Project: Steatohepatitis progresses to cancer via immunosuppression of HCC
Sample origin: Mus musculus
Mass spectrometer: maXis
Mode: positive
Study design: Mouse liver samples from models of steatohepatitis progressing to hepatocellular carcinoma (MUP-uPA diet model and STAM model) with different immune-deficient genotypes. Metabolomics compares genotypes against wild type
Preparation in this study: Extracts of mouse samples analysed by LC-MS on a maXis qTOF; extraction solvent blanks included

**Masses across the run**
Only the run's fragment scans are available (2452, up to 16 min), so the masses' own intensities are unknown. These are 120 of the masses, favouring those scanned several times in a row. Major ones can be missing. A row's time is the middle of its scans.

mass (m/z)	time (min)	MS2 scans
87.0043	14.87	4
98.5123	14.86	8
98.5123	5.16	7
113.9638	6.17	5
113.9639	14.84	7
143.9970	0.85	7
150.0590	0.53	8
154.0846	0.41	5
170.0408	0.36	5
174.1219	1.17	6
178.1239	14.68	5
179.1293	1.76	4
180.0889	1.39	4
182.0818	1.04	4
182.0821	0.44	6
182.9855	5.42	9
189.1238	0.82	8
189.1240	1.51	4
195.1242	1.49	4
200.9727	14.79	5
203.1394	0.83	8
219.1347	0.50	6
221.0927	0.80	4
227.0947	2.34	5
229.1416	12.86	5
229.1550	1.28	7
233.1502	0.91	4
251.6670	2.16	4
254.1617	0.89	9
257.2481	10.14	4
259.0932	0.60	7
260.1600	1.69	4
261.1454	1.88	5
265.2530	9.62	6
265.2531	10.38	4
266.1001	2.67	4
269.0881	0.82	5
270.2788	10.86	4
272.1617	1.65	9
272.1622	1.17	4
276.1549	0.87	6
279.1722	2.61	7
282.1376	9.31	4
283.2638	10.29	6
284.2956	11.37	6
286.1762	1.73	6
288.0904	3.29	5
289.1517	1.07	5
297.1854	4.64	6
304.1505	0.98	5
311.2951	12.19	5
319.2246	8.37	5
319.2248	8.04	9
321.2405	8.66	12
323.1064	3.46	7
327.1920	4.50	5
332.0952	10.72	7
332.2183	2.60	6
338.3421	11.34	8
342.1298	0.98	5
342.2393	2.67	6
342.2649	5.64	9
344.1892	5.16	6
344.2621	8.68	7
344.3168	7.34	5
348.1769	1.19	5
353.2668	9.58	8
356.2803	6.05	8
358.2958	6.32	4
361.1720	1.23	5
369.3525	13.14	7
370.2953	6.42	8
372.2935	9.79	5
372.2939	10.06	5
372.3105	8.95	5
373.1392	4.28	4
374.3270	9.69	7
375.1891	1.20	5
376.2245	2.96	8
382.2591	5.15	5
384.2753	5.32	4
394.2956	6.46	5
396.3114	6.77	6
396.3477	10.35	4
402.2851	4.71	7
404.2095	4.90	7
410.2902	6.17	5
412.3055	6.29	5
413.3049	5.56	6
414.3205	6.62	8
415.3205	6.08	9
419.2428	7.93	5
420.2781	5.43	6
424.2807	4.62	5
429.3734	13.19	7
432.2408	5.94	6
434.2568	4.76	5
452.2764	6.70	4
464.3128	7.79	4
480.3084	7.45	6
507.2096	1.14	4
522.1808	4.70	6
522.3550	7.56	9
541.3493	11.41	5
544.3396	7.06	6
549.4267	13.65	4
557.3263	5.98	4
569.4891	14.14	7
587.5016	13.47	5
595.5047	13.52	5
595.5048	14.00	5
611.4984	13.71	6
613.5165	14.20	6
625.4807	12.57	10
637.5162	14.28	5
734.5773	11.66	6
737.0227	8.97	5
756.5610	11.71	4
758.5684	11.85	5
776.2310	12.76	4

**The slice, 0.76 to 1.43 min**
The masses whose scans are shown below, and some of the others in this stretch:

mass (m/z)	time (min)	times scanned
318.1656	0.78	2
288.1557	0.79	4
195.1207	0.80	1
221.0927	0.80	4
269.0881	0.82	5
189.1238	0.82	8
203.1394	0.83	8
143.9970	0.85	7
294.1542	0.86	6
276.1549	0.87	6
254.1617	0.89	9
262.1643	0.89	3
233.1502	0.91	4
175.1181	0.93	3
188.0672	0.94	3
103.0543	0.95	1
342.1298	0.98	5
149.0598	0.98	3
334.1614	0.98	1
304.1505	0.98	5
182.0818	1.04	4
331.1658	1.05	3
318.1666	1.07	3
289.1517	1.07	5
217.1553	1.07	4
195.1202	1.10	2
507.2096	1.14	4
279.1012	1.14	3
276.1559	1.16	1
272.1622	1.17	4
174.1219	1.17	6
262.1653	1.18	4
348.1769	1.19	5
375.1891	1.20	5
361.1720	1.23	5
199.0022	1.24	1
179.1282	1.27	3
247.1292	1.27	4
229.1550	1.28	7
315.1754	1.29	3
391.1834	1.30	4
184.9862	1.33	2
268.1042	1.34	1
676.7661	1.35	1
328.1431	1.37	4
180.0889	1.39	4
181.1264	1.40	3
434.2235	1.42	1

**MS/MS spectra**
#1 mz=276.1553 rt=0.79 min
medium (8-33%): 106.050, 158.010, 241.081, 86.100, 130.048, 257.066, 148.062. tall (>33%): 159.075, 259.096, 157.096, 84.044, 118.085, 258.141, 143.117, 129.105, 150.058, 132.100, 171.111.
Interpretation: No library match. No confident formula. By mass alone: 118.085 C5H12NO2+.

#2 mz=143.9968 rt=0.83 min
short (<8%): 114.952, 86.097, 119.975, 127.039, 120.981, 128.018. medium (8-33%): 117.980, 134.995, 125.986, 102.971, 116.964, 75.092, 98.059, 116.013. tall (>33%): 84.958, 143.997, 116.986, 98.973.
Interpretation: Reads as inorganic or metal-containing ion. A better scan would help confirm this. Estimated probability 0.78.

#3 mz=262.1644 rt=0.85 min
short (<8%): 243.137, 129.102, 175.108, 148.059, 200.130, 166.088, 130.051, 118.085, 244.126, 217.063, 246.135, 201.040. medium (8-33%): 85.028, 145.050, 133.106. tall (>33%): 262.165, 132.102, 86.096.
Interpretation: Likely formula C12H23NO5 ([M+H]+, ion C12H24NO5+). A better scan would help confirm this. Estimated probability 0.74.
Peaks: 85.028 C4H5O2+ (C8H19NO3 lost) | 86.096 C5H12N+ (C7H12O5 lost) | 130.051 C5H8NO3+ (C7H16O2 lost) | 132.102 C6H14NO2+ (C6H10O3 lost) | 145.050 C6H9O4+ (C6H15NO lost) | 148.059 C5H10NO4+ (C7H14O lost) | 200.130 C10H18NO3+ (C2H6O2 lost) | 246.135 C11H20NO5+ (CH4 lost) | 262.165 C12H24NO5+ (precursor)

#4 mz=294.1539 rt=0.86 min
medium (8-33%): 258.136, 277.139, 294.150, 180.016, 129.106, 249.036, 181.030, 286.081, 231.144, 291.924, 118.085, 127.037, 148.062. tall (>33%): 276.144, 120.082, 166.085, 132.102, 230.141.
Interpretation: Likely formula C12H23NO7 ([M+H]+, ion C12H24NO7+). A better scan would help confirm this. Estimated probability 0.80.
Peaks: 118.085 C5H12NO2+ (C7H12O5 lost) | 120.082 C8H10N+ | 132.102 C6H14NO2+ (C6H10O5 lost) | 148.062 C5H10NO4+ (C7H14O3 lost) | 180.016 C4H6NO7+ (C8H18 lost) | 230.141 C11H20NO4+ (CH2O2 + H2O lost) | 258.136 C12H20NO5+ (2 H2O lost) | 276.144 C12H22NO6+ (H2O lost)

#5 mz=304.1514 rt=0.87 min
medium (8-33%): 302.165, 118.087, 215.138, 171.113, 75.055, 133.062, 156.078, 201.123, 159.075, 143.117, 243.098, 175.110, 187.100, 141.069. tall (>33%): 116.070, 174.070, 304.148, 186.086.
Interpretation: Likely formula C12H21N3O6 ([M+H]+, ion C12H22N3O6+). A better scan would help confirm this. Estimated probability 0.88.
Peaks: 75.055 C2H7N2O+ | 116.070 C5H10NO2+ (C7H12N2O4 lost) | 118.087 C5H12NO2+ (C7H10N2O4 lost) | 133.062 C4H9N2O3+ (C8H13NO3 lost) | 141.069 C11H9+ | 143.117 C7H15N2O+ (C5H7NO5 lost) | 159.075 C6H11N2O3+ (C6H11NO3 lost) | 171.113 C8H15N2O2+ (C4H7NO4 lost) | 186.086 C7H12N3O3+ (C5H10O3 lost) | 201.123 C9H17N2O3+ (C3H5NO3 lost) | 215.138 C10H19N2O3+ (C2H3NO3 lost) | 243.098 C10H15N2O5+ (C2H7NO lost) | 304.148 C12H22N3O6+ (precursor)

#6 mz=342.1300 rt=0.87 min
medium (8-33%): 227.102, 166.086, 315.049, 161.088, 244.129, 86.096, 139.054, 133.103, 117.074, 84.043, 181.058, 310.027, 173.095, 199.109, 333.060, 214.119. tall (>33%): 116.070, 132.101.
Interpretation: Likely formula C14H19N3O7 ([M+H]+, ion C14H20N3O7+). A better scan would help confirm this. Estimated probability 0.75.
Peaks: 84.043 C4H6NO+ | 86.096 C5H12N+ | 116.070 C5H10NO2+ | 132.101 C6H14NO2+ | 139.054 C11H7+ | 166.086 C9H12NO2+ (C5H8N2O5 lost) | 199.109 C9H15N2O3+ (C5H5NO4 lost) | 214.119 C9H16N3O3+ (C5H4O4 lost) | 227.102 C10H15N2O4+ (C4H5NO3 lost) | 244.129 C10H18N3O4+ (C4H2O3 lost)

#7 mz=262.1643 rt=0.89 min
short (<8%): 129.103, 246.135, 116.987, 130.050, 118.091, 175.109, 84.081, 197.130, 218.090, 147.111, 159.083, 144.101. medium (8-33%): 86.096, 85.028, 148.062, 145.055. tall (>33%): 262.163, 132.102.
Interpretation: Likely formula C12H23NO5 ([M+H]+, ion C12H24NO5+). A better scan would help confirm this. Estimated probability 0.74.
Peaks: 84.081 C5H10N+ (C7H14O5 lost) | 85.028 C4H5O2+ (C8H19NO3 lost) | 86.096 C5H12N+ (C7H12O5 lost) | 130.050 C5H8NO3+ (C7H16O2 lost) | 132.102 C6H14NO2+ (C6H10O3 lost) | 144.101 C7H14NO2+ (C5H10O3 lost) | 148.062 C5H10NO4+ (C7H14O lost) | 246.135 C11H20NO5+ (CH4 lost) | 262.163 C12H24NO5+ (precursor)

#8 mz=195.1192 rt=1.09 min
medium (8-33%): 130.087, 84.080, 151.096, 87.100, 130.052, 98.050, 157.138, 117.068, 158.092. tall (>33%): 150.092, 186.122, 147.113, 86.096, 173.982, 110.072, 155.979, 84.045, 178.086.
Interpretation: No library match. No confident formula. By mass alone: 86.096 C5H12N+, 84.080 C5H10N+.

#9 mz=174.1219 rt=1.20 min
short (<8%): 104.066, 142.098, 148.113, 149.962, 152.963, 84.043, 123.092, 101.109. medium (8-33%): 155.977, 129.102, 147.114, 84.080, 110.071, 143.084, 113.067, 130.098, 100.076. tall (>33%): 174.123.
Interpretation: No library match. No confident formula. By mass alone: 101.109 C5H13N2+, 84.080 C5H10N+.

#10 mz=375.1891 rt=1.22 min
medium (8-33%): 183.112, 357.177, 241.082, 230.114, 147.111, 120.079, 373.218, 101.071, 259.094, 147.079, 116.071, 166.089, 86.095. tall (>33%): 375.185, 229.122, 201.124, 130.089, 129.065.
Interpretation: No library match. No confident formula. Neutral losses: H2O to 357.177. By mass alone: 147.111 C6H15N2O2+, 116.071 C5H10NO2+, 101.071 C4H9N2O+, 86.095 C5H12N+.

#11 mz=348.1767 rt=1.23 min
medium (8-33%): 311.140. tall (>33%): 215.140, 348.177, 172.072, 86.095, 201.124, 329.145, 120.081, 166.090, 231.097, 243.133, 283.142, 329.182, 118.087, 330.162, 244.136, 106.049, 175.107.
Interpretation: Best ion formula, uncertain: C14H26N3O7+. Estimated probability 0.59.
Possible structures for C14H25N3O7 [M+H]+ (probability): CC(C)CC(NC(=O)CCC(N)C(=O)O)C(=O)NC(CO)C(=O)O 0.14 | Glu-Leu-Ser, CC(C)CC(NC(=O)C(N)CCC(=O)O)C(=O)NC(CO)C(=O)O 0.06 | Glu-Ile-Ser, CCC(C)C(NC(=O)C(N)CCC(=O)O)C(=O)NC(CO)C(=O)O 0.06 | Leu-Glu-Ser, CC(C)CC(N)C(=O)NC(CCC(=O)O)C(=O)NC(CO)C(=O)O 0.03 | none of these 0.71
Peaks: 86.095 C5H12N+ | 106.049 C3H8NO3+ | 118.087 C5H12NO2+ | 120.081 C8H10N+ | 172.072 C6H10N3O3+ (C8H16O4 lost) | 175.107 C7H15N2O3+ (C7H11NO4 lost) | 201.124 C9H17N2O3+ (C5H9NO4 lost) | 215.140 C10H19N2O3+ (C4H7NO4 lost) | 231.097 C9H15N2O5+ (C5H11NO2 lost) | 243.133 C11H19N2O4+ (C3H7NO3 lost) | 348.177 C14H26N3O7+ (precursor)

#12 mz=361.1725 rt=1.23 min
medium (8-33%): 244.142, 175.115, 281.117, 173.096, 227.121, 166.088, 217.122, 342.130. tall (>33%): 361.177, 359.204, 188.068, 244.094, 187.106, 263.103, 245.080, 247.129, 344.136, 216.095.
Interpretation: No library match. No confident formula.

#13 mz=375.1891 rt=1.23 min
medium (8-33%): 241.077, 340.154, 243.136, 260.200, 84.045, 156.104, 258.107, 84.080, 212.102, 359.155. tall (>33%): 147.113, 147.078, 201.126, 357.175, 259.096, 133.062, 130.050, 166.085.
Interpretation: Best ion formula, uncertain: C20H27N2O5+. A better scan would help confirm this. Estimated probability 0.58.
Peaks: 84.045 C4H6NO+ | 84.080 C5H10N+ | 130.050 C5H8NO3+ | 133.062 C4H9N2O3+ | 147.078 C5H11N2O3+ | 147.113 C6H15N2O2+ | 166.085 C9H12NO2+ | 201.126 C14H17O+ (C6H10N2O4 lost) | 259.096 C15H15O4+ (C5H12N2O lost) | 260.200 C17H26NO+ (C3HNO4 lost) | 340.154 C20H22NO4+ (H2O + NH3 lost)

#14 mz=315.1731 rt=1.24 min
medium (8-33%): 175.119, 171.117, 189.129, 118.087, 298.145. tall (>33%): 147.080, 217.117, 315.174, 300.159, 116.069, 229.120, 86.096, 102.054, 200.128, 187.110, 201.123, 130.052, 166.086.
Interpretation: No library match. No confident formula. Neutral losses: NH3 to 298.145. By mass alone: 118.087 C5H12NO2+, 102.054 C4H8NO2+, 86.096 C5H12N+.

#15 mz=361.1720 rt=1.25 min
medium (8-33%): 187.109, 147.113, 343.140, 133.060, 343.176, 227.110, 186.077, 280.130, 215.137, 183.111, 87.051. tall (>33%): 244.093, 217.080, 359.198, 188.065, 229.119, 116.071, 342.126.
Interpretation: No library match. No confident formula. By mass alone: 116.071 C5H10NO2+.

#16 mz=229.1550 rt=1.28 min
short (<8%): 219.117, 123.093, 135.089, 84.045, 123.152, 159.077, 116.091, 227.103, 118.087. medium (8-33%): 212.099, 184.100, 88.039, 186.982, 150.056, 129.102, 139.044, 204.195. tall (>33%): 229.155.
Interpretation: Best ion formula, uncertain: C11H21N2O3+. A better scan would help confirm this.

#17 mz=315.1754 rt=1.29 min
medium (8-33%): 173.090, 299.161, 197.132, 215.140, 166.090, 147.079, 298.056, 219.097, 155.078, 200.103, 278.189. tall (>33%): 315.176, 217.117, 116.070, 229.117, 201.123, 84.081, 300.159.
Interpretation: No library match. No confident formula. By mass alone: 116.070 C5H10NO2+, 84.081 C5H10N+.

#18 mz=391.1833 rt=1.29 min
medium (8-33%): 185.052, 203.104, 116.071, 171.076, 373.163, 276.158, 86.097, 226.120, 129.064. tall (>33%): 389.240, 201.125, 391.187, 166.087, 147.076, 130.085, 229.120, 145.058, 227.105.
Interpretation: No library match. No confident formula. By mass alone: 116.071 C5H10NO2+, 86.097 C5H12N+.

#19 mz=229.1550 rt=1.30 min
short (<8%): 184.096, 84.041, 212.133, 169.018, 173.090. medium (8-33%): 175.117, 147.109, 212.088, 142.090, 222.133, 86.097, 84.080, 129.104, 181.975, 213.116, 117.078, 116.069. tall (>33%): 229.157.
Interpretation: Best ion formula, uncertain: C11H21N2O3+. A better scan would help confirm this.

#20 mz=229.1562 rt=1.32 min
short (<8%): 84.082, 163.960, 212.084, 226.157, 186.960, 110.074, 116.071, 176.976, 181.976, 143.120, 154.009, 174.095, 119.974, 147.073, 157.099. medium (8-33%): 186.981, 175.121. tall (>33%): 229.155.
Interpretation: Best ion formula, uncertain: C11H21N2O3+. A better scan would help confirm this.

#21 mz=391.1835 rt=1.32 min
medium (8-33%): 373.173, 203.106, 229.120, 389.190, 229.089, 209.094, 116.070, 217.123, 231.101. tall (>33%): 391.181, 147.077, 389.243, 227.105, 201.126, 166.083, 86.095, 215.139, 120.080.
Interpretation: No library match. No confident formula. Neutral losses: H2O to 373.173. By mass alone: 116.070 C5H10NO2+, 86.095 C5H12N+.

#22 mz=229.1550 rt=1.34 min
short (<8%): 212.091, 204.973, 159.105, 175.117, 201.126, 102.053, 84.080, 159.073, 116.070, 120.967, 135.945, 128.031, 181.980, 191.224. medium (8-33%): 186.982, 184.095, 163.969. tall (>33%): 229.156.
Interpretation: Best ion formula, uncertain: C11H21N2O3+. A better scan would help confirm this.

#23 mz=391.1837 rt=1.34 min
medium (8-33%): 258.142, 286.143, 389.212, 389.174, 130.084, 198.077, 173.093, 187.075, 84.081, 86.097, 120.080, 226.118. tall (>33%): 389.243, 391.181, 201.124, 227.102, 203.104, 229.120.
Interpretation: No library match. No confident formula. By mass alone: 86.097 C5H12N+, 84.081 C5H10N+.

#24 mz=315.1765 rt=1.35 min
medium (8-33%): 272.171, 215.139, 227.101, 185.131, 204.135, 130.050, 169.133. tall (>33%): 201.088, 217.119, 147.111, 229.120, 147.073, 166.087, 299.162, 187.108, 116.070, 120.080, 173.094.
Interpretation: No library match. No confident formula. Neutral losses: HNCO to 272.171. By mass alone: 147.111 C6H15N2O2+, 116.070 C5H10NO2+.

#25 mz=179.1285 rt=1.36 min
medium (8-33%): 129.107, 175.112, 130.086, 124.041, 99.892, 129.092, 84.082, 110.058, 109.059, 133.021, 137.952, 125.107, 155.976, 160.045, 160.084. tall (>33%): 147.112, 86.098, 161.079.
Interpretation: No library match. No confident formula. By mass alone: 86.098 C5H12N+, 84.082 C5H10N+.

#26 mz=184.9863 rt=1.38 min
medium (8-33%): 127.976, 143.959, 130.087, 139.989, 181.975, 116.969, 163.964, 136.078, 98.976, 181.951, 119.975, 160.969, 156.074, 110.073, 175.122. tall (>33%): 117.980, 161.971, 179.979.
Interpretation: Reads as inorganic or metal-containing ion. Estimated probability 0.80.

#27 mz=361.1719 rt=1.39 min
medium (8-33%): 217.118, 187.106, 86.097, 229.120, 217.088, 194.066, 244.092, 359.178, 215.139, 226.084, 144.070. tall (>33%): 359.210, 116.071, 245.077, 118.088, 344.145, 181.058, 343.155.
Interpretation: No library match. No confident formula. Neutral losses: NH3 to 344.145. By mass alone: 118.088 C5H12NO2+, 116.071 C5H10NO2+, 86.097 C5H12N+.

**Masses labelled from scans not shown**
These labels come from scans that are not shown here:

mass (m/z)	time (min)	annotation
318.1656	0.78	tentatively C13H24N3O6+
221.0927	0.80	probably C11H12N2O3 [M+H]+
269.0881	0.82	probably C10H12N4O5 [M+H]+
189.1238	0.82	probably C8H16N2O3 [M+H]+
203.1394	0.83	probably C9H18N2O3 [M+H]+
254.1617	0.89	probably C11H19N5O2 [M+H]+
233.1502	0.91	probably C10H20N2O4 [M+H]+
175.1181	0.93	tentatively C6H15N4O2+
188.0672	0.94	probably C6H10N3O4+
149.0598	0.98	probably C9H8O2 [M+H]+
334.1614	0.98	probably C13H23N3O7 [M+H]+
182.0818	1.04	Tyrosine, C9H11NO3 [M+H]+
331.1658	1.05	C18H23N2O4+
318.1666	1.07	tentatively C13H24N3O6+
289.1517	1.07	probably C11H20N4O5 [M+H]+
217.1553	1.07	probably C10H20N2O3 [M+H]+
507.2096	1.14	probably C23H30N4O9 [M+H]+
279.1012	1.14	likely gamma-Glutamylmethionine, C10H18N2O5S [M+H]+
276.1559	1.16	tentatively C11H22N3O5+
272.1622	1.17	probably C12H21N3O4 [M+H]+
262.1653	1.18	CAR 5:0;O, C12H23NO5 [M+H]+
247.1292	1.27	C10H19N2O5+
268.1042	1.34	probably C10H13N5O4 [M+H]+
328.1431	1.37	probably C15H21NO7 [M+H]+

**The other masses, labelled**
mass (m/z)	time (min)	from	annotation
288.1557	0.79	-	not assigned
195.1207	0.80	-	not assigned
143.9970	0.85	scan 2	probably an inorganic or metal-containing ion
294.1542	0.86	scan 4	probably C12H23NO7 [M+H]+
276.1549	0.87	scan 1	not assigned
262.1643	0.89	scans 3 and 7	probably C12H23NO5 [M+H]+
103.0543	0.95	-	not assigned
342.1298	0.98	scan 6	probably C14H19N3O7 [M+H]+
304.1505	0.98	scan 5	probably C12H21N3O6 [M+H]+
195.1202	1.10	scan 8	not assigned
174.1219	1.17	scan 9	not assigned
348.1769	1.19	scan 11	tentatively C14H26N3O7+
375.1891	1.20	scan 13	tentatively C20H27N2O5+
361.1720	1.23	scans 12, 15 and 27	not assigned
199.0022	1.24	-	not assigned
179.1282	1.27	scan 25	not assigned
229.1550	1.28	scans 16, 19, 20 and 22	tentatively C11H21N2O3+
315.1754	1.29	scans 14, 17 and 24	not assigned
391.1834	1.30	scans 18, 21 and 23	not assigned
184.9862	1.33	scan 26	probably an inorganic or metal-containing ion
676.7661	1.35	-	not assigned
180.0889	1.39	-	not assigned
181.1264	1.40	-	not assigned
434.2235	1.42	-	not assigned